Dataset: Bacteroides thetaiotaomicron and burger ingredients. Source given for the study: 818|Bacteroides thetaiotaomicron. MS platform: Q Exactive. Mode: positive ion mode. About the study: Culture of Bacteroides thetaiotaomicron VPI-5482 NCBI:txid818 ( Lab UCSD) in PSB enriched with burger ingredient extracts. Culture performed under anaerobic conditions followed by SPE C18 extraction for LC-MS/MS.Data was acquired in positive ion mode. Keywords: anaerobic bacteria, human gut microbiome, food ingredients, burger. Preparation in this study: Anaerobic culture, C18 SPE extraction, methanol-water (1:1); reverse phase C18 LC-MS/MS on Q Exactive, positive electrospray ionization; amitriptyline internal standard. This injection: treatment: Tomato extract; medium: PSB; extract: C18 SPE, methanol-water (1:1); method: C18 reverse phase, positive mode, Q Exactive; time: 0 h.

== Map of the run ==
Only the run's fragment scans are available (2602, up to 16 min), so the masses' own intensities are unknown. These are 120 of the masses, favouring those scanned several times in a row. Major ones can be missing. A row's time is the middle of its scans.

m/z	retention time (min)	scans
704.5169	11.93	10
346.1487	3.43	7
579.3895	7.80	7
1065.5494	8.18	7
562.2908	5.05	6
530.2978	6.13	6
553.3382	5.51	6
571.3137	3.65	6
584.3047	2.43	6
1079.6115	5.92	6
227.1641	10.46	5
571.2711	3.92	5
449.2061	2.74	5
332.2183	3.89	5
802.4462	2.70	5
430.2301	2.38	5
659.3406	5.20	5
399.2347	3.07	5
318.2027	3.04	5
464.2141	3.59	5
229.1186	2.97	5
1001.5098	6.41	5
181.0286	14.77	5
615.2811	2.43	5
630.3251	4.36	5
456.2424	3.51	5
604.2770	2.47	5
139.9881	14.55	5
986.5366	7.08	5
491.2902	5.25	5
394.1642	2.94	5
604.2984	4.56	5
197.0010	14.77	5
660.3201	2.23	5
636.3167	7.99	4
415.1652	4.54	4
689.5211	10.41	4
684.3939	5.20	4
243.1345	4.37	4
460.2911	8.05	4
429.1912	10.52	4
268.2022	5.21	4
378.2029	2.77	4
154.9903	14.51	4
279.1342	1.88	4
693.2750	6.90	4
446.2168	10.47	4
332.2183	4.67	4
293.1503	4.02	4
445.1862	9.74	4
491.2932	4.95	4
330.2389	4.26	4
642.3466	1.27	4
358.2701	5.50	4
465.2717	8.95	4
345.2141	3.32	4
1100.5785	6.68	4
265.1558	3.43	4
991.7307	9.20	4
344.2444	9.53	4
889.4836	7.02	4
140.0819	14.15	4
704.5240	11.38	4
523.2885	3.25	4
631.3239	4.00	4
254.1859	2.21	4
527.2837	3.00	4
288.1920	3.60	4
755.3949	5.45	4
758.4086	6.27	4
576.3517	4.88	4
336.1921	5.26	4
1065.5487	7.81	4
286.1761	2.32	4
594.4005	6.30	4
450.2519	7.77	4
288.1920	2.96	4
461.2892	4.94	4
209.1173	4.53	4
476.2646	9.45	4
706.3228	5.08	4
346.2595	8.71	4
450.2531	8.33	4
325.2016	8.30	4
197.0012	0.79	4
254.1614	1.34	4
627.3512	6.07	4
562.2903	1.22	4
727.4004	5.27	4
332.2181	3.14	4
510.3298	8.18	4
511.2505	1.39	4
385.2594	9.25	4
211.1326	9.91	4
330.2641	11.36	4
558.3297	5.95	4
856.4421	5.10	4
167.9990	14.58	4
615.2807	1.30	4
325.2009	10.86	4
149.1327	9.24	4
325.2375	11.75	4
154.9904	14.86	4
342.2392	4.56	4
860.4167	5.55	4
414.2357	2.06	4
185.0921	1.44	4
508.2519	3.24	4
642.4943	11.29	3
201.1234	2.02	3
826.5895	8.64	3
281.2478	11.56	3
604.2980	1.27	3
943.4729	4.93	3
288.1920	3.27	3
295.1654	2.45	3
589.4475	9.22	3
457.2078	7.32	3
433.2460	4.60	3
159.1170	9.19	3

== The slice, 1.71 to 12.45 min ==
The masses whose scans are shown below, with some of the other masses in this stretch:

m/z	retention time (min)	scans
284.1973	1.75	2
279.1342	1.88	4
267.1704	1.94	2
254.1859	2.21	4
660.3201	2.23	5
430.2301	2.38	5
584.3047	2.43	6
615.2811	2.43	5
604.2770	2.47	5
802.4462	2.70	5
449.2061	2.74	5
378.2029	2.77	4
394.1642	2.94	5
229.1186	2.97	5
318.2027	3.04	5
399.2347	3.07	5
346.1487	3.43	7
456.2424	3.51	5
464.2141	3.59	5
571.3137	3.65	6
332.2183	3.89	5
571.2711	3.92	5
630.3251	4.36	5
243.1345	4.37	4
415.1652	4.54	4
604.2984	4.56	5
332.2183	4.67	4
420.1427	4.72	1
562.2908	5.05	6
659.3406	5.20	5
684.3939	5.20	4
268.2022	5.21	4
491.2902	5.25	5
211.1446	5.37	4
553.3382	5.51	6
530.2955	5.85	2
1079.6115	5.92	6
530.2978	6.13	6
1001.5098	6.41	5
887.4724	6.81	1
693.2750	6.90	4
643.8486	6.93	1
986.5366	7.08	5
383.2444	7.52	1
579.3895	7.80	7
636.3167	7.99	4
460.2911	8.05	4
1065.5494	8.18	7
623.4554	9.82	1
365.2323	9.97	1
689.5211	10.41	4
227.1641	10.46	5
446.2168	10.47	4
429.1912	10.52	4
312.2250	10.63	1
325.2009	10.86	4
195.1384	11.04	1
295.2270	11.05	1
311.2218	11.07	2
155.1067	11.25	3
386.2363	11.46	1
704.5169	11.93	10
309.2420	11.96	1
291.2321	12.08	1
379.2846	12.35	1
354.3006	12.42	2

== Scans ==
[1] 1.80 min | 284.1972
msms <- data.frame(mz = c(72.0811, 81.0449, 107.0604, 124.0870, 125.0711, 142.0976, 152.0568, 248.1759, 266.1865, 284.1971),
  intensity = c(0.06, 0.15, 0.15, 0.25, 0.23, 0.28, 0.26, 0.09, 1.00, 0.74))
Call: Ion C14H26N3O3+, likely [M+H]+ of C14H25N3O3; structure open.
Chance of each structure for C14H25N3O3 [M+H]+:
- CCCCCC(O)CC(=O)NC(CO)Cc1cnc[nH]1 (in silico), p=7%
- CCC(O)CCCCC(=O)NC(CO)Cc1cnc[nH]1 (in silico), p=3%
- O=C(CCCCCCCO)NC(CO)Cc1cnc[nH]1 (in silico), p=3%
- not listed, p=87%
Peaks:
- 72.0811 C4H10N+
- 81.0449 C4H5N2+
- 107.0604 C6H7N2+
- 124.0870 C6H10N3+
- 125.0711 C6H9N2O+
- 142.0976 C6H12N3O+
- 248.1759 C14H22N3O+
- 266.1865 C14H24N3O2+
- 284.1971 C14H26N3O3+ (precursor)

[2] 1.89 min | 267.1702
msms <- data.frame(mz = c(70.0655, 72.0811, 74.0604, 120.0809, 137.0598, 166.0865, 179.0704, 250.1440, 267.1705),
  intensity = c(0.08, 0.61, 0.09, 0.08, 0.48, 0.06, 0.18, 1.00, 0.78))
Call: The ion is C14H23N2O3+. Likely class: Phenols.
Peaks:
- 70.0655 C4H8N+
- 72.0811 C4H10N+
- 74.0604 C3H8NO+
- 120.0809 C8H10N+
- 137.0598 C8H9O2+
- 166.0865 C9H12NO2+
- 179.0704 C10H11O3+
- 250.1440 C14H20NO3+
- 267.1705 C14H23N2O3+ (precursor)

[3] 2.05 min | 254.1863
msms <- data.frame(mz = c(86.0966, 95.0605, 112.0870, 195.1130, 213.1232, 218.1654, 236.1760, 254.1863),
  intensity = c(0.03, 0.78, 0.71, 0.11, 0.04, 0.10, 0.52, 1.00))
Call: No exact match. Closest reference: 3-hydroxyundecanoyl histamine, CCCCCCCCC(O)CC(=O)NCCc1c[nH]cn1 ([M+H]+ 296.2333), shifted by -42.0470 (-C3H6). Formula C13H23N3O2, [M+H]+. Probably C3H6 fewer (shorter chain); the site is not known. Treat the relationship as a lead only.
Peaks:
- 95.0605 C5H7N2+
- 112.0870 C5H10N3+
- 218.1654 C13H20N3+
- 236.1760 C13H22N3O+
- 254.1863 C13H24N3O2+ (precursor)

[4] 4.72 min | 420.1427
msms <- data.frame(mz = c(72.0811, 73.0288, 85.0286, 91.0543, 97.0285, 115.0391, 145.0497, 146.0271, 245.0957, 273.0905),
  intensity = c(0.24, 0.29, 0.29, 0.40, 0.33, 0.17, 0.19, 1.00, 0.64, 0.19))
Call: Small ions: 145.0497 C6H9O4+, 115.0391 C5H7O3+, 97.0285 C5H5O2+, 91.0543 C7H7+, 85.0286 C4H5O2+, 73.0288 C3H5O2+, 72.0811 C4H10N+. Often a marker: 91.0543 (benzyl or tropylium); isomers are possible.

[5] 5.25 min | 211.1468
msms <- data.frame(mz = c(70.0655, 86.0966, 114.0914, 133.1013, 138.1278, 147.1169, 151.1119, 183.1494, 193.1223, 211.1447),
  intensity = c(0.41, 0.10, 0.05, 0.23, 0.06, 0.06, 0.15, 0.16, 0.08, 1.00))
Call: Ion C11H19N2O2+, likely [M+H]+ of C11H18N2O2; structure open. Likely class: Carboxylic acids and derivatives.
Chance of each structure for C11H18N2O2 [M+H]+:
- Cyclo(proline-leucine), CC(C)CC1NC(=O)C2CCCN2C1=O, p=10%
- not listed, p=90%
Peaks:
- 70.0655 C4H8N+
- 86.0966 C5H12N+
- 114.0914 C6H12NO+
- 133.1013 C10H13+
- 138.1278 C9H16N+
- 151.1119 C10H15O+
- 183.1494 C10H19N2O+
- 211.1447 C11H19N2O2+ (precursor)

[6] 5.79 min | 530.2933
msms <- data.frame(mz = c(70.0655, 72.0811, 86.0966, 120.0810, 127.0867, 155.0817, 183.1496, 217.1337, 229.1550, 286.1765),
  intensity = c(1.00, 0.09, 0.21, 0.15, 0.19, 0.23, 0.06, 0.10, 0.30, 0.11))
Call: Small ions: 155.0817 C7H11N2O2+, 127.0867 C6H11N2O+, 120.0810 C8H10N+, 86.0966 C5H12N+, 72.0811 C4H10N+, 70.0655 C4H8N+. Often a marker: 86.0966 (leucine or isoleucine immonium), 70.0655 (proline immonium); isomers are possible.

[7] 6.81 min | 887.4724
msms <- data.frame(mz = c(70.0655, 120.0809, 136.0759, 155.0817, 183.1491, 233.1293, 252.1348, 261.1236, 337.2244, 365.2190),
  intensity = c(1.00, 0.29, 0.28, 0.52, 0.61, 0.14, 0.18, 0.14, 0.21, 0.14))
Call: Small ions: 155.0817 C7H11N2O2+, 136.0759 C8H10NO+, 120.0809 C8H10N+, 70.0655 C4H8N+. Often a marker: 136.0759 (tyrosine immonium), 120.0809 (phenylalanine immonium), 70.0655 (proline immonium); isomers are possible.

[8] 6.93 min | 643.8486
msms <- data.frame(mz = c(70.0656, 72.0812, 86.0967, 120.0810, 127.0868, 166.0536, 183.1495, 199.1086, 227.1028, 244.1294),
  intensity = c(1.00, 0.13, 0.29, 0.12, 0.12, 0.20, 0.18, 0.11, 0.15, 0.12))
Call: Small ions: 127.0868 C6H11N2O+, 120.0810 C8H10N+, 86.0967 C5H12N+, 72.0812 C4H10N+, 70.0656 C4H8N+. Often a marker: 86.0967 (leucine or isoleucine immonium), 70.0656 (proline immonium); isomers are possible.

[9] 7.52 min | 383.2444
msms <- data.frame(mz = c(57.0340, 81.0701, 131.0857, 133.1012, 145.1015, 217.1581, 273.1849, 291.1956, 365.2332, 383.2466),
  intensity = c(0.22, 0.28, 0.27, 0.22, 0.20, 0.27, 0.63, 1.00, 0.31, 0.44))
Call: Neutral losses: H2O to 365.2332. Small ions: 145.1015 C11H13+, 133.1012 C10H13+, 131.0857 C10H11+, 81.0701 C6H9+, 57.0340 C3H5O+.

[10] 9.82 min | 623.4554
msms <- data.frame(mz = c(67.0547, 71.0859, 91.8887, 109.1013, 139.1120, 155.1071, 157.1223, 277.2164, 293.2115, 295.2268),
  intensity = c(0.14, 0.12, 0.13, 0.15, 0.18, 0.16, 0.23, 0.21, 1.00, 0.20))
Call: Small ions: 157.1223 C9H17O2+, 155.1071 C9H15O2+, 139.1120 C9H15O+, 109.1013 C8H13+, 71.0859 C5H11+, 67.0547 C5H7+.

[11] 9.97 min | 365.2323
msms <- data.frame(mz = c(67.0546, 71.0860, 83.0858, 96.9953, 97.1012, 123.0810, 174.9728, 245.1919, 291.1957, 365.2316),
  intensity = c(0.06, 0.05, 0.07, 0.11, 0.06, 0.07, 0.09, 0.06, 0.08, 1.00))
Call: Best ion formula, uncertain: C21H33O5+.
Peaks:
- 67.0546 C5H7+
- 71.0860 C5H11+
- 83.0858 C6H11+
- 97.1012 C7H13+
- 123.0810 C8H11O+
- 291.1957 C18H27O3+
- 365.2316 C21H33O5+ (precursor)

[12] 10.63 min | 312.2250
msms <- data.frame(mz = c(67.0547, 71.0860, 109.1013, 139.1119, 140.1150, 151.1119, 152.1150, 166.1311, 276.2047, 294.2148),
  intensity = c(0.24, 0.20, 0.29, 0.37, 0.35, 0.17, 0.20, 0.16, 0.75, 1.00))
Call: The ion is C18H31O4+. What was isolated is the M+1 isotope of that ion.

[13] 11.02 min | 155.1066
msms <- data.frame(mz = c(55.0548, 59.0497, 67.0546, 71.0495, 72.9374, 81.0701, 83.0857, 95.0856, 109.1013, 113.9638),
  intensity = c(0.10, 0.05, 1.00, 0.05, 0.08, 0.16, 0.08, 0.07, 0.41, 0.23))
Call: The ion is C9H15O2+.
Peaks:
- 55.0548 C4H7+
- 59.0497 C3H7O+
- 67.0546 C5H7+
- 71.0495 C4H7O+
- 81.0701 C6H9+
- 83.0857 C6H11+
- 95.0856 C7H11+
- 109.1013 C8H13+

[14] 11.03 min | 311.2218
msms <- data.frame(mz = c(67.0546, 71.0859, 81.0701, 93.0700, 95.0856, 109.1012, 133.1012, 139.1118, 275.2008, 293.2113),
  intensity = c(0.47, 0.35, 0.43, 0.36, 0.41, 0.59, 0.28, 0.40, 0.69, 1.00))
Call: The ion is C18H31O4+.
Peaks:
- 67.0546 C5H7+
- 71.0859 C5H11+
- 81.0701 C6H9+
- 93.0700 C7H9+
- 95.0856 C7H11+
- 109.1012 C8H13+
- 133.1012 C10H13+
- 139.1118 C9H15O+
- 275.2008 C18H27O2+
- 293.2113 C18H29O3+

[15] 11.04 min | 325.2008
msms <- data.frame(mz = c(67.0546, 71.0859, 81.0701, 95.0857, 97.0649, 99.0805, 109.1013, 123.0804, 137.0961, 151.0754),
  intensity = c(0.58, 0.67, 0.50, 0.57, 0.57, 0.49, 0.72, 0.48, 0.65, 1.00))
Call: The ion is C18H29O5+.
Peaks:
- 67.0546 C5H7+
- 71.0859 C5H11+
- 81.0701 C6H9+
- 95.0857 C7H11+
- 97.0649 C6H9O+
- 99.0805 C6H11O+
- 109.1013 C8H13+
- 123.0804 C8H11O+
- 137.0961 C9H13O+
- 151.0754 C9H11O2+

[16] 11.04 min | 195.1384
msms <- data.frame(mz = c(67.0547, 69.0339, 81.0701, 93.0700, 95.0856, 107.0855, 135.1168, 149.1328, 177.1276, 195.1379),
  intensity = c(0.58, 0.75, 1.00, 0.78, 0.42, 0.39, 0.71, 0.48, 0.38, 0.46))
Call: The ion is C12H19O2+.
Peaks:
- 67.0547 C5H7+
- 69.0339 C4H5O+
- 81.0701 C6H9+
- 93.0700 C7H9+
- 95.0856 C7H11+
- 107.0855 C8H11+
- 135.1168 C10H15+
- 149.1328 C11H17+
- 177.1276 C12H17O+
- 195.1379 C12H19O2+ (precursor)

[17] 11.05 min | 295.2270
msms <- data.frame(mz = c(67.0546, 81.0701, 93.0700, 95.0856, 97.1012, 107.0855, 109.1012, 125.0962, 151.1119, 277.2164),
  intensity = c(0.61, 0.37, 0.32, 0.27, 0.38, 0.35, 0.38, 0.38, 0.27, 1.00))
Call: The ion is C18H31O3+.
Peaks:
- 67.0546 C5H7+
- 81.0701 C6H9+
- 93.0700 C7H9+
- 95.0856 C7H11+
- 97.1012 C7H13+
- 107.0855 C8H11+
- 109.1012 C8H13+
- 125.0962 C8H13O+
- 151.1119 C10H15O+
- 277.2164 C18H29O2+

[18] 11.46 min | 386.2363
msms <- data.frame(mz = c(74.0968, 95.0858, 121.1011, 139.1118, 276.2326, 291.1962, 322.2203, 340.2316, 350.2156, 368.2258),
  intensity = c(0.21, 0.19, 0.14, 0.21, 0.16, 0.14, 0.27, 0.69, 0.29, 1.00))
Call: Ion C20H36NO4S+, likely [M+H]+ of C20H35NO4S; structure open.
Peaks:
- 74.0968 C4H12N+
- 95.0858 C7H11+
- 121.1011 C9H13+
- 139.1118 C9H15O+
- 276.2326 C18H30NO+
- 291.1962 C18H27O3+
- 322.2203 C19H32NOS+
- 340.2316 C19H34NO2S+
- 350.2156 C20H32NO2S+
- 368.2258 C20H34NO3S+

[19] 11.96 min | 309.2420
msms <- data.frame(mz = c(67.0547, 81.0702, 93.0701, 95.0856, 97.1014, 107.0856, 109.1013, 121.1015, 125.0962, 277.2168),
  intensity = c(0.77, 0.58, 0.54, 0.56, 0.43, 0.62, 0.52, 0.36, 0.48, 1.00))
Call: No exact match. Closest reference: FA 18:1;O methyl ester ([M+H-H2O]+ 295.2632), shifted by +13.9793 (+O -H2). That gives C19H33O3+. Reads as CH2 oxidized to a carbonyl. Treat the relationship as a lead only.
Peaks:
- 67.0547 C5H7+
- 81.0702 C6H9+
- 93.0701 C7H9+
- 95.0856 C7H11+
- 97.1014 C7H13+
- 107.0856 C8H11+
- 109.1013 C8H13+
- 121.1015 C9H13+
- 125.0962 C8H13O+
- 277.2168 C18H29O2+

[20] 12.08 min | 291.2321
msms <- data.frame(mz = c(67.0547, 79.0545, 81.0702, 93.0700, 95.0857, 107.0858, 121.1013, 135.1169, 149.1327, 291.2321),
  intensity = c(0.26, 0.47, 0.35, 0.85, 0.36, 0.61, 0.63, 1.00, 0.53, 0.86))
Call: The ion is C19H31O2+. Likely class: Fatty Acyls.
Peaks:
- 67.0547 C5H7+
- 79.0545 C6H7+
- 81.0702 C6H9+
- 93.0700 C7H9+
- 95.0857 C7H11+
- 107.0858 C8H11+
- 121.1013 C9H13+
- 135.1169 C10H15+
- 149.1327 C11H17+
- 291.2321 C19H31O2+ (precursor)

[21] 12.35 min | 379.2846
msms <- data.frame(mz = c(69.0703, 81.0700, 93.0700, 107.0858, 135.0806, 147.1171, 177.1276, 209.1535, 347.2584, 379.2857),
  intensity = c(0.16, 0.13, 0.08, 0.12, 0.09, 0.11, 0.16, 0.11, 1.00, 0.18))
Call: The ion is C23H39O4+.
Peaks:
- 69.0703 C5H9+
- 81.0700 C6H9+
- 93.0700 C7H9+
- 107.0858 C8H11+
- 135.0806 C9H11O+
- 147.1171 C11H15+
- 177.1276 C12H17O+
- 209.1535 C13H21O2+
- 347.2584 C22H35O3+
- 379.2857 C23H39O4+ (precursor)

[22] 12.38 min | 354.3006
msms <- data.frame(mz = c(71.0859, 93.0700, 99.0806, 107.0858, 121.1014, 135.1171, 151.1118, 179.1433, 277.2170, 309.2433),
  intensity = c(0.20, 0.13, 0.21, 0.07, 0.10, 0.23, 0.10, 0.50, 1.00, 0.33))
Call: The ion is C21H40NO3+.
Peaks:
- 71.0859 C5H11+
- 93.0700 C7H9+
- 99.0806 C6H11O+
- 107.0858 C8H11+
- 121.1014 C9H13+
- 135.1171 C10H15+
- 151.1118 C10H15O+
- 179.1433 C12H19O+
- 277.2170 C18H29O2+
- 309.2433 C19H33O3+

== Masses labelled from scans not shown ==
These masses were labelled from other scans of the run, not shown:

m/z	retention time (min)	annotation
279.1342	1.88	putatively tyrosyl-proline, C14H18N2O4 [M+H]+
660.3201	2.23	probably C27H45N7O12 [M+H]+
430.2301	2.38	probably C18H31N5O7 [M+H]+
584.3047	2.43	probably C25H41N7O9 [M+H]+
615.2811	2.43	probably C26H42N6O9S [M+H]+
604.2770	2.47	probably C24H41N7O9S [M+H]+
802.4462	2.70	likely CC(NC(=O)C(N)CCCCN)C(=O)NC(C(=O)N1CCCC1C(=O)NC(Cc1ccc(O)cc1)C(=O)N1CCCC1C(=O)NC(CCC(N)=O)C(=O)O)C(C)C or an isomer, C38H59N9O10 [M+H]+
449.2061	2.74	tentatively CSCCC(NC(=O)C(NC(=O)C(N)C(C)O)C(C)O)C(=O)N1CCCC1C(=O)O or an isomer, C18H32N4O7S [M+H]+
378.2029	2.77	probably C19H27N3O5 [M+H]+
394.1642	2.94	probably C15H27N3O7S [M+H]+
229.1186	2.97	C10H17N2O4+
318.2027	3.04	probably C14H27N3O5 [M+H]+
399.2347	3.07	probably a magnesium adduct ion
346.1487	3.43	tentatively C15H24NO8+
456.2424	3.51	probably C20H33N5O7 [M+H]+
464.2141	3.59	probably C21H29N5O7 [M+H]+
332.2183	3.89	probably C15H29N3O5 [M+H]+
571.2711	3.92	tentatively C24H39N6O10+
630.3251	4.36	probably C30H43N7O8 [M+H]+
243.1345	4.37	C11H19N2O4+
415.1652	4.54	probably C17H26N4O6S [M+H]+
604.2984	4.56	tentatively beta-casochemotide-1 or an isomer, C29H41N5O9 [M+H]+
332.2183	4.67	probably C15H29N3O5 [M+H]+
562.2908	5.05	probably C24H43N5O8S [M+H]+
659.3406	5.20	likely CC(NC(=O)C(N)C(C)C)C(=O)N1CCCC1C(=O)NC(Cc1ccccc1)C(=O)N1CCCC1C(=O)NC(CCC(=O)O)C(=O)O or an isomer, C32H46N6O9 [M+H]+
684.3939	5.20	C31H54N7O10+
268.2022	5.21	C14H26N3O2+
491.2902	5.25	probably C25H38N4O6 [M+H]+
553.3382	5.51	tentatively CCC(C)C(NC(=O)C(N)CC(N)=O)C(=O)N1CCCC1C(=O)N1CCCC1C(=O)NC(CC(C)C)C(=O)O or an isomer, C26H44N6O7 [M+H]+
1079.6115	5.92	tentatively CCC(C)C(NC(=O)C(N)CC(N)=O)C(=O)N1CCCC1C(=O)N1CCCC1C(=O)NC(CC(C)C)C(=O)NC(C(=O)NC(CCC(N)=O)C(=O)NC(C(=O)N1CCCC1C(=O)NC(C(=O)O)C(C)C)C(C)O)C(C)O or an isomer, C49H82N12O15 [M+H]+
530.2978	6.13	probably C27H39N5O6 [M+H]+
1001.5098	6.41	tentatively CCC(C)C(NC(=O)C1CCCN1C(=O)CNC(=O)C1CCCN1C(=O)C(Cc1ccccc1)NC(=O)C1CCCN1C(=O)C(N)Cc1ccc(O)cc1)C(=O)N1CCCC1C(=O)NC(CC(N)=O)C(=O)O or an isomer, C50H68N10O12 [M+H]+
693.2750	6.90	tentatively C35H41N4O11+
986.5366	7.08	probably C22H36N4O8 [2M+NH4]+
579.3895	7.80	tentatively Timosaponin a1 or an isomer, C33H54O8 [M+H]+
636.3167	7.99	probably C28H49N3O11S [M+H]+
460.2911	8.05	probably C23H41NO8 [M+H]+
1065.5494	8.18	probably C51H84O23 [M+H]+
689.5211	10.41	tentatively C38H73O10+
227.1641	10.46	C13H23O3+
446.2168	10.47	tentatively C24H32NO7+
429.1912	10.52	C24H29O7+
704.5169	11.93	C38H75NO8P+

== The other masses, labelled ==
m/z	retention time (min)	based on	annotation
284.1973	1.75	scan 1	probably C14H25N3O3 [M+H]+
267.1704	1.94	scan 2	C14H23N2O3+
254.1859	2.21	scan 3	probably C13H23N3O2 [M+H]+
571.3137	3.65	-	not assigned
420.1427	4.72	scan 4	not assigned
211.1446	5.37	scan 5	probably C11H18N2O2 [M+H]+
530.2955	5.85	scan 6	not assigned
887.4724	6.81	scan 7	not assigned
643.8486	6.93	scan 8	not assigned
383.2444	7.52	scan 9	not assigned
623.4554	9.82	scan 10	not assigned
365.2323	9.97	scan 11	tentatively C21H33O5+
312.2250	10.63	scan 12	perhaps an isotope peak of C18H31O4+
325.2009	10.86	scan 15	C18H29O5+
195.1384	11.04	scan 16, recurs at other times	C12H19O2+ (perhaps background, or a peak's tail)
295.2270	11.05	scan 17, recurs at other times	C18H31O3+ (perhaps background, or a peak's tail)
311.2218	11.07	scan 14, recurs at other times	C18H31O4+ (perhaps background, or a peak's tail)
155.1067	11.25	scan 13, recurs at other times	C9H15O2+ (perhaps background, or a peak's tail)
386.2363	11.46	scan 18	probably C20H35NO4S [M+H]+
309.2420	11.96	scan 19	C19H33O3+
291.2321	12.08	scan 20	C19H31O2+
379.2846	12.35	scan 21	C23H39O4+
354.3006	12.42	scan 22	C21H40NO3+